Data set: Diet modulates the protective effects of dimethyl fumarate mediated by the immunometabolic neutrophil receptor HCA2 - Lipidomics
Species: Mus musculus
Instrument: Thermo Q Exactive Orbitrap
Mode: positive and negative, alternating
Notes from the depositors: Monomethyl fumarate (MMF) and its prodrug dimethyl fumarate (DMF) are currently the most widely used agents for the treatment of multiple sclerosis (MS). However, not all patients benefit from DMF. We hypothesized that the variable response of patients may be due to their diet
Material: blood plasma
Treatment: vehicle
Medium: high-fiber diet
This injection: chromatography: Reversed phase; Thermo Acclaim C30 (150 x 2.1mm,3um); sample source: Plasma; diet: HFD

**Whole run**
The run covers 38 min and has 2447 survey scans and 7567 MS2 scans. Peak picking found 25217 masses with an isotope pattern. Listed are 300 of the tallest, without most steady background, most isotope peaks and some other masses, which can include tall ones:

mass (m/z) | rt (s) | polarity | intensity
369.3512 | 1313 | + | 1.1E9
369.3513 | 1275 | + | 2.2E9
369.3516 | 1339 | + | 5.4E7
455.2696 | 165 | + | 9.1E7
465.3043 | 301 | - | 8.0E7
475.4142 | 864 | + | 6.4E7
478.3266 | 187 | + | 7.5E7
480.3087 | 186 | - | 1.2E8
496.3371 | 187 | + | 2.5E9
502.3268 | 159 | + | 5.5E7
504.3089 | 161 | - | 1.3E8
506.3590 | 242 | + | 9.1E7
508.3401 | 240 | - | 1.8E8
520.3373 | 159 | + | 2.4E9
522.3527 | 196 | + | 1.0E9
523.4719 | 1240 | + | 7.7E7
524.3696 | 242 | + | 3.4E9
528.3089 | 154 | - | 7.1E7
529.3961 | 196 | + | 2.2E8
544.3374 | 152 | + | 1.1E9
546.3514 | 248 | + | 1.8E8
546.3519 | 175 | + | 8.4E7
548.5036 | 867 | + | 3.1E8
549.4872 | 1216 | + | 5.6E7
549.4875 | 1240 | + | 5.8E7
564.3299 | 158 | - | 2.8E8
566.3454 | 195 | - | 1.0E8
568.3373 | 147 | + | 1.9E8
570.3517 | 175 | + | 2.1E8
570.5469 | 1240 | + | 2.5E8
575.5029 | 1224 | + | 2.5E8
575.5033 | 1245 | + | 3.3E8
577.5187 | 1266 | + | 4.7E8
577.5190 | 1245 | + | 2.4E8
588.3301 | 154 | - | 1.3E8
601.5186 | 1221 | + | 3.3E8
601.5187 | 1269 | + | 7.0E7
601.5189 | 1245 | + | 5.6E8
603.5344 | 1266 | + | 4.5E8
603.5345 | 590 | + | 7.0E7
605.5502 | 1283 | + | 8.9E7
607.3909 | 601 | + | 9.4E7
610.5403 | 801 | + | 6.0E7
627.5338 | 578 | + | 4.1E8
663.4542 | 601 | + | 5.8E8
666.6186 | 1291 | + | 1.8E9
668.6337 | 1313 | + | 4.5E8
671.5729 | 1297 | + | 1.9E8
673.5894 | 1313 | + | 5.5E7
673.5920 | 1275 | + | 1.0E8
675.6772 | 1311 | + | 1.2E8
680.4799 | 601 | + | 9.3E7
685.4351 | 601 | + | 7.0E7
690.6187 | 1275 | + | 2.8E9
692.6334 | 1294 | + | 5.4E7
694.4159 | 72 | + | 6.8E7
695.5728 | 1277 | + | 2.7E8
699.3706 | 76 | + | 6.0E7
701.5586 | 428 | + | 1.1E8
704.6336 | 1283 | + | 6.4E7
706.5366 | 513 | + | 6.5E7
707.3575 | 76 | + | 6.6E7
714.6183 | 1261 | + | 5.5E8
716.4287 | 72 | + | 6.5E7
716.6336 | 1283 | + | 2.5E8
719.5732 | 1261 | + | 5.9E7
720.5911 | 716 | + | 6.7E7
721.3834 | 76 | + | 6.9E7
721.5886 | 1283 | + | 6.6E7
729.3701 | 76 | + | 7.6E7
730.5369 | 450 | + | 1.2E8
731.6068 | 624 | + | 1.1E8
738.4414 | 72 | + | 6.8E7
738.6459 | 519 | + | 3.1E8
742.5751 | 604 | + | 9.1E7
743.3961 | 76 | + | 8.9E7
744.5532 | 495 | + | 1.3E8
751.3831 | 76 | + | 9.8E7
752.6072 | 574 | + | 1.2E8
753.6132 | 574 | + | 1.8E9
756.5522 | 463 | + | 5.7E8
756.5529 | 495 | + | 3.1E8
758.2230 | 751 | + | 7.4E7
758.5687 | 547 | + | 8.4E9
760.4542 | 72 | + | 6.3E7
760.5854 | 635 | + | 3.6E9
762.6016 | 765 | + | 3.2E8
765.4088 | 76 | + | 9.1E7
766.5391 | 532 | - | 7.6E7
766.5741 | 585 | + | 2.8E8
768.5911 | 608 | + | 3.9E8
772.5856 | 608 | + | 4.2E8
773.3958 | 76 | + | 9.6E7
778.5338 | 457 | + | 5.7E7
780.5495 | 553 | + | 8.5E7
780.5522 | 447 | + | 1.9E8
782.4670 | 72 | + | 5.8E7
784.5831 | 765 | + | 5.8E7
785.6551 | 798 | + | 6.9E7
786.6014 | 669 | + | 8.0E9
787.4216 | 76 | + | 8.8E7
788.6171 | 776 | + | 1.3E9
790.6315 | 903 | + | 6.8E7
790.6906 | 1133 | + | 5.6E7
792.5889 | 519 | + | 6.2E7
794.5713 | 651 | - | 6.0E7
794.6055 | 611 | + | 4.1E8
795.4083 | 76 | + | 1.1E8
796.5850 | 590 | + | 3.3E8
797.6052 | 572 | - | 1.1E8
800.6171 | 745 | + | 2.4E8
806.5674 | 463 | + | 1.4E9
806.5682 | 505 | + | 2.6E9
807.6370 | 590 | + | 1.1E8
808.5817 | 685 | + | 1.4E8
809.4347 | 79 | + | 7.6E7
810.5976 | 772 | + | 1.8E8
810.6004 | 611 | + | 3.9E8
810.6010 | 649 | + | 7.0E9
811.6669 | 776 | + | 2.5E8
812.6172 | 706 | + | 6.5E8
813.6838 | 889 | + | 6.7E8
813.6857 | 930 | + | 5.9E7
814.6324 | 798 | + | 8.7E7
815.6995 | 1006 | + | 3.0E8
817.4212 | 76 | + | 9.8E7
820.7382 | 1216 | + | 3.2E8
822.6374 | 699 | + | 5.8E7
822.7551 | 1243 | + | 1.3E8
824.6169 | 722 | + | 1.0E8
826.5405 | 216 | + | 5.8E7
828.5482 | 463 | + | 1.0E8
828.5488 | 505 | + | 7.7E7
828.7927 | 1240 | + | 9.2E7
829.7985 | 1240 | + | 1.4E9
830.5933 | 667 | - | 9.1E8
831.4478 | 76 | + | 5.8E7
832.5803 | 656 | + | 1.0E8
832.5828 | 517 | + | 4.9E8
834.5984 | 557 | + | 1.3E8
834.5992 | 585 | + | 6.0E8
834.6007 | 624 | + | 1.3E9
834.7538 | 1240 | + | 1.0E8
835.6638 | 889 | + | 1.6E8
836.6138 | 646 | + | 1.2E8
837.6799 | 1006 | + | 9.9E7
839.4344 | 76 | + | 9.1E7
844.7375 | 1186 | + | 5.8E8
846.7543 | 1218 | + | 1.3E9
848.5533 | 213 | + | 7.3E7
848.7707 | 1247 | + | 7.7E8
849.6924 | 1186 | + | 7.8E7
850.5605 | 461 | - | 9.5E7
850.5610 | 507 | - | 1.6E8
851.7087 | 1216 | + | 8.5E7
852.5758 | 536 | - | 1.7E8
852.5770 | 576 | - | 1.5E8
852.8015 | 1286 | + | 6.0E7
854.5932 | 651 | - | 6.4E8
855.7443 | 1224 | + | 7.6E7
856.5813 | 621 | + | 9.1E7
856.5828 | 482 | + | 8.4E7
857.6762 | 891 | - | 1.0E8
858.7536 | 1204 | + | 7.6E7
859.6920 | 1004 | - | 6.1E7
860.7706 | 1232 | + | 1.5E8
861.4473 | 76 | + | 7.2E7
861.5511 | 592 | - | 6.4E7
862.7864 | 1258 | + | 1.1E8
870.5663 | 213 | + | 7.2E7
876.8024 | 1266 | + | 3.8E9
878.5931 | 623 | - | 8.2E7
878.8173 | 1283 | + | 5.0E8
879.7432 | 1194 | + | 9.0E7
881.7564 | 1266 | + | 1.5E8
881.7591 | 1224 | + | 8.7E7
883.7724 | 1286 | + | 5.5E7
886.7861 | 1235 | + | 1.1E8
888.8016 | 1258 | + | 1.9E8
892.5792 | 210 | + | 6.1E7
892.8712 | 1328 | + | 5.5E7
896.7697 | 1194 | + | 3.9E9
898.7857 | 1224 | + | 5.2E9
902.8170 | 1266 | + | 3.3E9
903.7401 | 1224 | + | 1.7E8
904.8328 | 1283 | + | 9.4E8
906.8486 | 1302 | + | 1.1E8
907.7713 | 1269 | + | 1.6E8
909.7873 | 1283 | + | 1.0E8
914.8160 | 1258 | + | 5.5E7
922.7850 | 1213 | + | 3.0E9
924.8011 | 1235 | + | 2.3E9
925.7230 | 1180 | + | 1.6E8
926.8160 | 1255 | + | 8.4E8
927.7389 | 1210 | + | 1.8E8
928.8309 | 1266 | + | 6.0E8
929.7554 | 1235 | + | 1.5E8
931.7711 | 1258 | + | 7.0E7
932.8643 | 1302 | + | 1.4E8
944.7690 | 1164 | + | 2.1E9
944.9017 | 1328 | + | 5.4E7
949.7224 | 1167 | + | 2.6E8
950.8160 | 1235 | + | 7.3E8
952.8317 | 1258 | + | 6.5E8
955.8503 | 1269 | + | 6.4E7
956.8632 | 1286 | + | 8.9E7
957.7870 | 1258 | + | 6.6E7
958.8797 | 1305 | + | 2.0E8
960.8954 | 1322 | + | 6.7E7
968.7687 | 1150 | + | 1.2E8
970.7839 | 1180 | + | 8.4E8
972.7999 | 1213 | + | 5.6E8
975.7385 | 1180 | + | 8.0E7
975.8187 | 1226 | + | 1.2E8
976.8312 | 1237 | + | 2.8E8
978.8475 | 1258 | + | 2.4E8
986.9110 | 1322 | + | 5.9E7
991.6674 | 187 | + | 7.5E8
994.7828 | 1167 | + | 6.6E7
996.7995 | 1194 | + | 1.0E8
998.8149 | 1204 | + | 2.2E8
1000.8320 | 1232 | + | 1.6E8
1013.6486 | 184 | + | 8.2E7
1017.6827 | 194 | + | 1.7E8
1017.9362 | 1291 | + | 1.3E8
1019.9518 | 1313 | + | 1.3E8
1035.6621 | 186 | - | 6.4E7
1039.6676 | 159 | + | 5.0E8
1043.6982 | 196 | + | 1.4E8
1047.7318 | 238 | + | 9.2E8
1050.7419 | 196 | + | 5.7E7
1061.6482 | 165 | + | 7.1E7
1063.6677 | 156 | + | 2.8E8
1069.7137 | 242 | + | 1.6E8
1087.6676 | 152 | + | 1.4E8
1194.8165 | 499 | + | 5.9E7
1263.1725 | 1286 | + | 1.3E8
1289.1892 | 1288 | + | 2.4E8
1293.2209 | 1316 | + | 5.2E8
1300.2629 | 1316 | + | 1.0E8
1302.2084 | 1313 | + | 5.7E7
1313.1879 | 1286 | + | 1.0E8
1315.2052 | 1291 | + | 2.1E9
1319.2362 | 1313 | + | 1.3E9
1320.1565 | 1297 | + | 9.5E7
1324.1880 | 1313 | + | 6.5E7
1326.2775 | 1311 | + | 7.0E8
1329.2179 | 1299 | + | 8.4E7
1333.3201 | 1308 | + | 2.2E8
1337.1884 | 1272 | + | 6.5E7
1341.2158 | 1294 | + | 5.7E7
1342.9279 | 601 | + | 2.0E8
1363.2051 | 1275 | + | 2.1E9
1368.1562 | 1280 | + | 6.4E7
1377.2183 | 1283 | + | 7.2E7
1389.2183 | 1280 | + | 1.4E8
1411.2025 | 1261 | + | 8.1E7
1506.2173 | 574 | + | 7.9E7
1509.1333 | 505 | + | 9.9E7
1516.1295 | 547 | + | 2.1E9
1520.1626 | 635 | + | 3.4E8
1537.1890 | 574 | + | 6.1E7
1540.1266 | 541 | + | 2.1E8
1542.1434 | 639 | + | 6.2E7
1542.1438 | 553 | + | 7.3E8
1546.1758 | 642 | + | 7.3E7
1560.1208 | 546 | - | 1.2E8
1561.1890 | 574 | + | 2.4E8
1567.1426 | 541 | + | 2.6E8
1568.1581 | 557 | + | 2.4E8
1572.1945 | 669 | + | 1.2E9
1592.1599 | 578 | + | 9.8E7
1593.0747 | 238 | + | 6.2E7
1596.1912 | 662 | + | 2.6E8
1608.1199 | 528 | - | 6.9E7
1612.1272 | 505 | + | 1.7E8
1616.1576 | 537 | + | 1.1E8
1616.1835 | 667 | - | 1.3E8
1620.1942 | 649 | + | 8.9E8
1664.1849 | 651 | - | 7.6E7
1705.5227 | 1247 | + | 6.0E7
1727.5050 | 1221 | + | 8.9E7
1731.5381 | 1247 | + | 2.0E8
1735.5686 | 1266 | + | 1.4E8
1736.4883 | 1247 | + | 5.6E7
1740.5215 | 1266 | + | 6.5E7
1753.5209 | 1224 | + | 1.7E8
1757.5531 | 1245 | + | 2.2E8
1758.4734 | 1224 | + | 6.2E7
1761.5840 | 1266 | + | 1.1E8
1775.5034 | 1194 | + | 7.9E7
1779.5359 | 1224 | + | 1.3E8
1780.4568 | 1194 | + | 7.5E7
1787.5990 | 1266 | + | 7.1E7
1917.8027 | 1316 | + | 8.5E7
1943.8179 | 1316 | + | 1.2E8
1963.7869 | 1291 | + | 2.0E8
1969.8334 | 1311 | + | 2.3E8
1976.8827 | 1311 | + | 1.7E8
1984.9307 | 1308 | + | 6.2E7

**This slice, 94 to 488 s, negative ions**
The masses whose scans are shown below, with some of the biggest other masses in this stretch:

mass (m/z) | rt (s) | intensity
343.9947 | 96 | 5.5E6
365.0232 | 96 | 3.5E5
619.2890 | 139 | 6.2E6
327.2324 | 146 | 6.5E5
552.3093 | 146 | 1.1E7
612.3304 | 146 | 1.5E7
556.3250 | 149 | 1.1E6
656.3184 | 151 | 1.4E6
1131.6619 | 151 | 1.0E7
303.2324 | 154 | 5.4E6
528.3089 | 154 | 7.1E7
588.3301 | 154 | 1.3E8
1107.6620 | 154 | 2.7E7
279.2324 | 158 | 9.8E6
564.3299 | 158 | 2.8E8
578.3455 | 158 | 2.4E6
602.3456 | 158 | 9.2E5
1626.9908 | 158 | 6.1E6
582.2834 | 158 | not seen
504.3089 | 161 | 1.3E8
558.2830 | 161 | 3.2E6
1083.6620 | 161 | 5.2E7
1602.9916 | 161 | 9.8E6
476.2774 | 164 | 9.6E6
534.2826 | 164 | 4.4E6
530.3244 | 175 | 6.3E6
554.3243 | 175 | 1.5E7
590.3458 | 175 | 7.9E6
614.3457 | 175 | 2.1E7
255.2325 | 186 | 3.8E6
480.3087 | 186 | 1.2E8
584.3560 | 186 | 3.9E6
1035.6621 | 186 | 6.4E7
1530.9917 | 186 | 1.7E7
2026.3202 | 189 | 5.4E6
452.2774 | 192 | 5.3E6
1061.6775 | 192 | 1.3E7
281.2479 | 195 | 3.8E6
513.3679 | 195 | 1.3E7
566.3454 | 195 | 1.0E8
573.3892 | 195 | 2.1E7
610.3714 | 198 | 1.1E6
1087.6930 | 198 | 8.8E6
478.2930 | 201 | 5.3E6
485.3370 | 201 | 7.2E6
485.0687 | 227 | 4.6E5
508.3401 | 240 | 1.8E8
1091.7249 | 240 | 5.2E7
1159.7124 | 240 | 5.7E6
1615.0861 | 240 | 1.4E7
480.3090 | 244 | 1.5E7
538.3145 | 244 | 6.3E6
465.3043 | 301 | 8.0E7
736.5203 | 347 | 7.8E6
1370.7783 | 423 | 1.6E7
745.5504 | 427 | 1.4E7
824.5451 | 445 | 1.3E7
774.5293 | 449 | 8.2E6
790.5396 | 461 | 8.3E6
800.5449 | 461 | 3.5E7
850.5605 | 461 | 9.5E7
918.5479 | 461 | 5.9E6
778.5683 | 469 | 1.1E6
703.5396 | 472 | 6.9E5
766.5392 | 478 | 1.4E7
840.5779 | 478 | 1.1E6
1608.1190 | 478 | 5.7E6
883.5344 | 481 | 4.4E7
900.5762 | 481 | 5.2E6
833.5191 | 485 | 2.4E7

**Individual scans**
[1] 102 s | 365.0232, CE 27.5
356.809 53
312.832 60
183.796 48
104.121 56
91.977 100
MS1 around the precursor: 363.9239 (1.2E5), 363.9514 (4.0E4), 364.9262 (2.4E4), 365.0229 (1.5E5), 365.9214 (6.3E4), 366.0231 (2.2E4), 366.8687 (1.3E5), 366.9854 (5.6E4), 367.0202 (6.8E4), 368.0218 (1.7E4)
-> Likely inorganic or metal-containing ion. Estimated probability 0.65.

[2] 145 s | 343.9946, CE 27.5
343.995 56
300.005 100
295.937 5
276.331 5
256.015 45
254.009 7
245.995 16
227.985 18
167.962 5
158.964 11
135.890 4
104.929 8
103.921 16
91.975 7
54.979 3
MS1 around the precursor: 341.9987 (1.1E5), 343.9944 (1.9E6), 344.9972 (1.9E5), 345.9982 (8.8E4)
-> Neutral losses: CO2 to 300.005. Candidate ion formulas, none certain: C8H12NO10P2-, score 0.83. Top candidate: [M-H]- of C8H13NO10P2. Under C8H12NO10P2-: assigned product ions: 300.005 C7H12NO8P2-, 295.937 C6H4NO9P2-, 256.015 C6H12NO6P2-, 245.995 C4H10NO7P2-, 227.985 C4H8NO6P2-, 167.962 C2H4NO4P2-, 158.964 CH5O5P2-. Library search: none.

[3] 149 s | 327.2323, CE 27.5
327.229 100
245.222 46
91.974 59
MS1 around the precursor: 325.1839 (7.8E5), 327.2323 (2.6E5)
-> Ion formula probably C22H31O2-. A better scan would help confirm this.

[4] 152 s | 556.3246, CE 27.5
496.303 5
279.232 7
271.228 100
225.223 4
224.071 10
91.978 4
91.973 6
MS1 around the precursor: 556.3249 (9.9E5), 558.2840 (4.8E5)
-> A weak lead: LPC 16:0;O, C24H50NO8P, [M+HCOO]-. Estimated probability 0.80.
Annotated peaks:
- 496.303 C23H47NO8P-
- 279.232 C18H31O2-
- 271.228 C16H31O3-
- 225.223 C15H29O-
- 224.071 C7H15NO5P-

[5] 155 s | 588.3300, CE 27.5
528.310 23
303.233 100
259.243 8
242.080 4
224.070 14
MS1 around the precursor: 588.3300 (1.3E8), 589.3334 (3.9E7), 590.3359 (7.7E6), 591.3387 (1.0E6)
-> LPC 20:4, C28H50NO7P, [M+HCOO]-; lysophosphatidylcholine by its class-specific fragments. The chain is known only by its carbons and double bonds.
Annotated peaks:
- 528.310 C27H47NO7P-
- 303.233 C20H31O2-
- 259.243 C19H31-
- 242.080 C7H17NO6P-
- 224.070 C7H15NO5P-

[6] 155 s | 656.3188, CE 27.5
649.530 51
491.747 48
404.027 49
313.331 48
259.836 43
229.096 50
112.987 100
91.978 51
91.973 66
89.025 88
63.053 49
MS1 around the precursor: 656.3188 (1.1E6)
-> Appears at about the same time as scan 5, and the two masses fit one molecule, C28H50NO7P, as [M+HCOO]- there and [M+HCOO+HCOONa]- here. The ion is then C30H52NNaO11P-.

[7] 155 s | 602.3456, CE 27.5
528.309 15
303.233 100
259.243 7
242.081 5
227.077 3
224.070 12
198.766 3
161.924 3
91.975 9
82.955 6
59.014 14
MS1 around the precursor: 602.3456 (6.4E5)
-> Likely the lipid LPC 20:4 (C28H50NO7P, [M+CH3COO]-). Estimated probability 0.78.
Annotated peaks:
- 528.309 C27H47NO7P-
- 303.233 C20H31O2-
- 259.243 C19H31-
- 224.070 C7H15NO5P-
- 59.014 C2H3O2-

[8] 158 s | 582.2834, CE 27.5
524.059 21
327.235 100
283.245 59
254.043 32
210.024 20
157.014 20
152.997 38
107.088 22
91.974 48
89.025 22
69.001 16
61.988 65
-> Ion formula probably C29H45NO9P-. Estimated probability 0.61.
Annotated peaks:
- 327.235 C22H31O2-
- 283.245 C21H31-
- 254.043 C7H13NO7P-
- 157.014 C6H5O5-
- 152.997 C3H6O5P-
- 107.088 C8H11-
- 89.025 C3H5O3-

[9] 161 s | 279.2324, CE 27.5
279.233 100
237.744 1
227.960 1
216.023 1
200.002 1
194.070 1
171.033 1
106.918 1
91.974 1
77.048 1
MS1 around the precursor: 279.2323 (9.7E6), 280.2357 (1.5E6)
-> Ion formula probably C18H31O2-.

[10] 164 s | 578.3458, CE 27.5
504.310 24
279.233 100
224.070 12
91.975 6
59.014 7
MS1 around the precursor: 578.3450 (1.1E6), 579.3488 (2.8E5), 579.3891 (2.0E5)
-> Likely the lipid LPC 18:2 (C26H50NO7P, [M+CH3COO]-). A better scan would help confirm this. Estimated probability 0.82.
Annotated peaks:
- 504.310 C25H47NO7P-
- 279.233 C18H31O2-
- 224.070 C7H15NO5P-
- 59.014 C2H3O2-

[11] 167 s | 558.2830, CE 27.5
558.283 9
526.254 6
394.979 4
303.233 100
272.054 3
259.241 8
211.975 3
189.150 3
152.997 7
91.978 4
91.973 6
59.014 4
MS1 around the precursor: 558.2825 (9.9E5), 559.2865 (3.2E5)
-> C27H45NO9P-; most likely C27H46NO9P as [M-H]-. No structure assigned. Estimated probability 0.71. Class: Glycerophospholipids.
Annotated peaks:
- 558.283 precursor
- 303.233 C20H31O2-
- 152.997 C3H6O5P-
Structure candidates for C27H46NO9P [M-H]-, most likely first:
- CCCCCC=CCC=CCC=CCC=CCCCC(=O)OCC(O)COP(=O)(O)OCC(N)C(=O)OC (in silico), p=8%
- CCCCCC=CCC=CCC=CCC=CCCCC(=O)OC(CO)COP(=O)(O)OCC(N)C(=O)OC (in silico), p=7%
- other, p=85%

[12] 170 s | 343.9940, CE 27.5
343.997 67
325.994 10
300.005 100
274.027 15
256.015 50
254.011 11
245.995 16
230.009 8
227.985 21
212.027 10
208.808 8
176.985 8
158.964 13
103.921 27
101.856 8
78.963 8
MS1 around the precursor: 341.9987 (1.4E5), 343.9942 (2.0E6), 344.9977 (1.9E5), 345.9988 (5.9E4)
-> Neutral losses: CO2 to 300.005. Candidate ion formulas, none certain: C8H12NO10P2-, score 0.74. Top candidate: [M-H]- of C8H13NO10P2. Under C8H12NO10P2-: assigned ions: 300.005 C7H12NO8P2-, 256.015 C6H12NO6P2-, 245.995 C4H10NO7P2-, 227.985 C4H8NO6P2-, 212.027 C5H12NO4P2-. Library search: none.

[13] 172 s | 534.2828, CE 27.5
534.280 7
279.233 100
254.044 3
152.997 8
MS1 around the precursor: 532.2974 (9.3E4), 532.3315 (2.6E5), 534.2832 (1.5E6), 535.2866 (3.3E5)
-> C25H45NO9P-; most likely C25H46NO9P as [M-H]-. No structure assigned. Estimated probability 0.83. Class: Glycerophospholipids.
Annotated peaks:
- 534.280 precursor
- 279.233 C18H31O2-
- 152.997 C3H6O5P-
Structure candidates for C25H46NO9P [M-H]-, most likely first:
- CCCCCC=CCC=CCCCCCCCC(=O)OCC(O)COP(=O)(O)OCC(N)C(=O)OC (in silico), p=14%
- CCCCCC=CCC=CCCCCCCCC(=O)OC(CO)COP(=O)(O)OCC(N)C(=O)OC (in silico), p=4%
- other, p=82%

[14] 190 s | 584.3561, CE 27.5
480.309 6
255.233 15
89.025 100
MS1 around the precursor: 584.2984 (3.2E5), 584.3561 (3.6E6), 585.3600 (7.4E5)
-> A weak lead: LPC 18:0;O, C26H54NO8P, [M+HCOO]-. A better scan would help confirm this. Estimated probability 0.64.
Annotated peaks:
- 480.309 C23H47NO7P-
- 255.233 C16H31O2-
- 89.025 C3H5O3-

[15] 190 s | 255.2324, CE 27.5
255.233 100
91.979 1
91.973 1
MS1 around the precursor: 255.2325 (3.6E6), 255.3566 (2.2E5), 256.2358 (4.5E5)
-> Elutes with scan 14, which has this ion among its fragments, so it may be a piece broken off in the ion source. Without that clue: Composition C16H31O2-; not identified further. May be an in-source fragment.

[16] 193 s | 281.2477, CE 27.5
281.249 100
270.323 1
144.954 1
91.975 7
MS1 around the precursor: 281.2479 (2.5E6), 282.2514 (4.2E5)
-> Ion formula probably C18H33O2-.

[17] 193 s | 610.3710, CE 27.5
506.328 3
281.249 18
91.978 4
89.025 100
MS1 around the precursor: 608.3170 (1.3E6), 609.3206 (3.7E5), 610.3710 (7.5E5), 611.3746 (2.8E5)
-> Ion formula probably C29H57NO10P-. Another ion of the same compound would help confirm this. Estimated probability 0.53.
Annotated peaks:
- 281.249 C18H33O2-
- 89.025 C3H5O3-

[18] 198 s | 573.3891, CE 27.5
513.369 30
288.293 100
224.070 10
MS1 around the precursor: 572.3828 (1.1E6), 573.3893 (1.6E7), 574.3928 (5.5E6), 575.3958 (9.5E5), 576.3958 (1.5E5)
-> Neutral losses: C2H4O2 to 513.369. Candidate ion formulas, none certain: C33H53N2O6-, score 0.18. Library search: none.

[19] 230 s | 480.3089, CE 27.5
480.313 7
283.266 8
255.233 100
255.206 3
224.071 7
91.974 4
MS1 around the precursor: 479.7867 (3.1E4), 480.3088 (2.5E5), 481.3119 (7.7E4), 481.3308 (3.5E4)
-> C23H47NO7P-; most likely C23H48NO7P as [M-H]-. No structure assigned. Estimated probability 0.97. Class: Glycerophospholipids.
Annotated peaks:
- 480.313 precursor
- 283.266 C18H35O2-
- 255.233 C16H31O2-

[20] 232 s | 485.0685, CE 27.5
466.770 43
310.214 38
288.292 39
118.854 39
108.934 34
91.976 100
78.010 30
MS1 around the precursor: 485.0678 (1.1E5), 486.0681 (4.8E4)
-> Likely inorganic or metal-containing ion. Estimated probability 0.65.

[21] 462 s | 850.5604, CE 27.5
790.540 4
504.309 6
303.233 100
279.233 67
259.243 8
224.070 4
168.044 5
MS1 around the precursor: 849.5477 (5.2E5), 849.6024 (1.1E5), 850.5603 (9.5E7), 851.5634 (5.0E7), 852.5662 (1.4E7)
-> Level 3: PC 18:2_20:4 | C46H80NO8P | [M+HCOO]-. Chain lengths come from the fragments; sn-positions and double-bond positions are open.
Annotated peaks:
- 790.540 C45H77NO8P-
- 504.309 C25H47NO7P-
- 303.233 C20H31O2-
- 279.233 C18H31O2-
- 259.243 C19H31-
- 224.070 C7H15NO5P-
- 168.044 C4H11NO4P-

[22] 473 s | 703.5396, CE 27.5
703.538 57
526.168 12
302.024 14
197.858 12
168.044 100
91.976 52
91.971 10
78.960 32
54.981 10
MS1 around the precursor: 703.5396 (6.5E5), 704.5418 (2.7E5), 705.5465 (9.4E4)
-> Ion formula probably C38H76N2O7P-. Another ion of the same compound would help confirm this. Estimated probability 0.81.
Annotated peaks:
- 703.538 precursor
- 168.044 C4H11NO4P-
- 78.960 O3P-

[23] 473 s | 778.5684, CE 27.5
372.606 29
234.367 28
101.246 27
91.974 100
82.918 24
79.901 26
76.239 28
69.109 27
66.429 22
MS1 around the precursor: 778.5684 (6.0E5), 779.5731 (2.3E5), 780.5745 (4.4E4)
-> Ion formula probably C41H80NO12-. Some main peaks are unassigned, so the spectrum may be mixed.

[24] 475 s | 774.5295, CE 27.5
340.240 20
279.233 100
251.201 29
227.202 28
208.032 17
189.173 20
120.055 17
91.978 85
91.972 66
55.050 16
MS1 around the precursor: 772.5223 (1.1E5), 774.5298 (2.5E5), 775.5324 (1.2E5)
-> C41H77NO10P-; most likely C40H76NO8P as [M+HCOO]-. No structure assigned. Estimated probability 0.85. Class: Glycerophospholipids.
Annotated peaks:
- 279.233 C18H31O2-
- 251.201 C16H27O2-
- 227.202 C14H27O2-

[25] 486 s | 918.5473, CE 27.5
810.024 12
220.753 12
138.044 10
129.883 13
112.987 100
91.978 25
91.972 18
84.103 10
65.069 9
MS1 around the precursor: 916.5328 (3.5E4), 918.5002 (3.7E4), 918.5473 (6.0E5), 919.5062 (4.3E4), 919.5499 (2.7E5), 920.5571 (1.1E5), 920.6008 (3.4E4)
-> This mass peaks at the same time as that of scan 21, and the two masses fit one molecule, C46H80NO8P, as [M+HCOO]- there and [M+HCOO+HCOONa]- here. The ion is then C48H82NNaO12P-.
Annotated peaks:
- 112.987 C2H2NaO4-

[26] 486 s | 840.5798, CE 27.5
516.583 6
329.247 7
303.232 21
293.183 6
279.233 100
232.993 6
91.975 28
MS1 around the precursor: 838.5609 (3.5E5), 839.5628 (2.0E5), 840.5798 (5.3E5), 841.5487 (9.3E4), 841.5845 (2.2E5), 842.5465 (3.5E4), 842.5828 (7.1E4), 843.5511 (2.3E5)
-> C46H83NO10P-; most likely C45H82NO8P as [M+HCOO]-. No structure assigned. Estimated probability 0.75. Class: Glycerophospholipids. A better scan would help confirm this.
Annotated peaks:
- 303.232 C20H31O2-
- 279.233 C18H31O2-

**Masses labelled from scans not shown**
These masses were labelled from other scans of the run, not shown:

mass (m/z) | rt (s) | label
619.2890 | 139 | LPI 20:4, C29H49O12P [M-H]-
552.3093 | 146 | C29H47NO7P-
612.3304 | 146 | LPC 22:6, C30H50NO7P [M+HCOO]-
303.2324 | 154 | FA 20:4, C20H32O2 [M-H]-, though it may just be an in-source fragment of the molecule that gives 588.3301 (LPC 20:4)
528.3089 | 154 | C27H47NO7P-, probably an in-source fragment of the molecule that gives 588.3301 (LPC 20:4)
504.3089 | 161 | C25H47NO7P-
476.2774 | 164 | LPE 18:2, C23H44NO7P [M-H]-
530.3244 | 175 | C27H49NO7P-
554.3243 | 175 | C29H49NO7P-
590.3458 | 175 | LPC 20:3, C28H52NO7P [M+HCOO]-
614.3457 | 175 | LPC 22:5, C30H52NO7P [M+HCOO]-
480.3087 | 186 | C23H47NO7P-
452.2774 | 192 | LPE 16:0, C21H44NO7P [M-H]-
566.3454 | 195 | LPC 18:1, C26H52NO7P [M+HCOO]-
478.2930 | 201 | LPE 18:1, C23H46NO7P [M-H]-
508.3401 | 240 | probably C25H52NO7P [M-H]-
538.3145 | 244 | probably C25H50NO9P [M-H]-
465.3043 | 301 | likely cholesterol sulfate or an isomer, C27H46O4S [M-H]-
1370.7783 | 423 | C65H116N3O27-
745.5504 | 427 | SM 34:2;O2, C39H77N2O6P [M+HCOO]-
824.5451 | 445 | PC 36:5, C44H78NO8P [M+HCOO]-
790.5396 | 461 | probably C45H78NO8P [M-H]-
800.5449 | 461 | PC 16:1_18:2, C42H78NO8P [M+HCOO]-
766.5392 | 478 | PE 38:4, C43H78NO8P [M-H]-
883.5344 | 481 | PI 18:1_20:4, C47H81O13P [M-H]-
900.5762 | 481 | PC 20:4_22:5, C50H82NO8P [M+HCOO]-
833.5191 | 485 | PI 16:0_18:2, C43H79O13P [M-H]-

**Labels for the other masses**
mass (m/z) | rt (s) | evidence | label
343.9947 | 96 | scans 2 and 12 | unknown
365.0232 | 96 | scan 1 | probably an inorganic or metal-containing ion
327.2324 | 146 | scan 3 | tentatively C22H31O2-
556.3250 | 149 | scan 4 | tentatively LPC 16:0;O, C24H50NO8P [M+HCOO]-
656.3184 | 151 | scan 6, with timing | probably [M+HCOO+HCOONa]- of the molecule that gives 588.3301 (LPC 20:4)
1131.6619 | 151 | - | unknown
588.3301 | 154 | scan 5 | LPC 20:4, C28H50NO7P [M+HCOO]-
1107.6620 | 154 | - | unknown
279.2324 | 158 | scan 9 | tentatively C18H31O2-
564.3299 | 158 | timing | probably [M+HCOO]- of the molecule that gives 578.3455 (likely LPC 18:2)
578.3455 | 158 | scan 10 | likely LPC 18:2, C26H50NO7P [M+CH3COO]-
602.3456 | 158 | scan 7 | likely LPC 20:4, C28H50NO7P [M+CH3COO]-
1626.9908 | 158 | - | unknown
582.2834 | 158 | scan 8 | tentatively C29H45NO9P- (not in the survey scan, so doubtful)
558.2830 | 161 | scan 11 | probably C27H46NO9P [M-H]-
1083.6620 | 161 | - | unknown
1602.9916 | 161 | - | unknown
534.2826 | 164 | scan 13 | probably C25H46NO9P [M-H]-
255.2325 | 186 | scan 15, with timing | C16H31O2-, probably an in-source fragment of the molecule that gives 584.3560 (tentatively LPC 18:0;O)
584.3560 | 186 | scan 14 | tentatively LPC 18:0;O, C26H54NO8P [M+HCOO]-
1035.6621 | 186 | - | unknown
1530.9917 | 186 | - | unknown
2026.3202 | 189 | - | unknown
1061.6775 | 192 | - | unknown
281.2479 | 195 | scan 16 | tentatively C18H33O2-
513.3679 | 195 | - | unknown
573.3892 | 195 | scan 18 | unknown
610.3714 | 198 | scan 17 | tentatively C29H57NO10P-
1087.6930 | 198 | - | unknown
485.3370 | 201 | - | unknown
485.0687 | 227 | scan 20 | probably an inorganic or metal-containing ion
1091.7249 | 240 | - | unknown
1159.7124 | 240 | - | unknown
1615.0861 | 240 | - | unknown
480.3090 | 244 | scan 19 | probably C23H48NO7P [M-H]-
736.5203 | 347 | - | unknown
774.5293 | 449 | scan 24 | probably C40H76NO8P [M+HCOO]-
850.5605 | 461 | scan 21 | PC 18:2_20:4, C46H80NO8P [M+HCOO]-
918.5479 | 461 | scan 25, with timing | probably [M+HCOO+HCOONa]- of the molecule that gives 850.5605 (PC 18:2_20:4)
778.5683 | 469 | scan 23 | tentatively C41H80NO12- (the spectrum may be mixed)
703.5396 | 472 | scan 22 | tentatively C38H76N2O7P-
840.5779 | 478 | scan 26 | probably C45H82NO8P [M+HCOO]-
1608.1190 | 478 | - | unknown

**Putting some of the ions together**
- At 154 s, 3 masses probably come from one molecule, LPC 20:4 (C28H50NO7P): 588.3301 [M+HCOO]-, 656.3184 [M+HCOO+HCOONa]- and 528.3089 fragment.
- At 158 s, 2 masses probably come from one molecule, likely LPC 18:2 (C26H50NO7P): 578.3455 [M+CH3COO]- and 564.3299 [M+HCOO]-.
- At 186 s, 2 masses probably come from one molecule, tentatively LPC 18:0;O (C26H54NO8P): 584.3560 [M+HCOO]- and 255.2325 fragment.
- At 461 s, 2 masses probably come from one molecule, PC 18:2_20:4 (C46H80NO8P): 850.5605 [M+HCOO]- and 918.5479 [M+HCOO+HCOONa]-.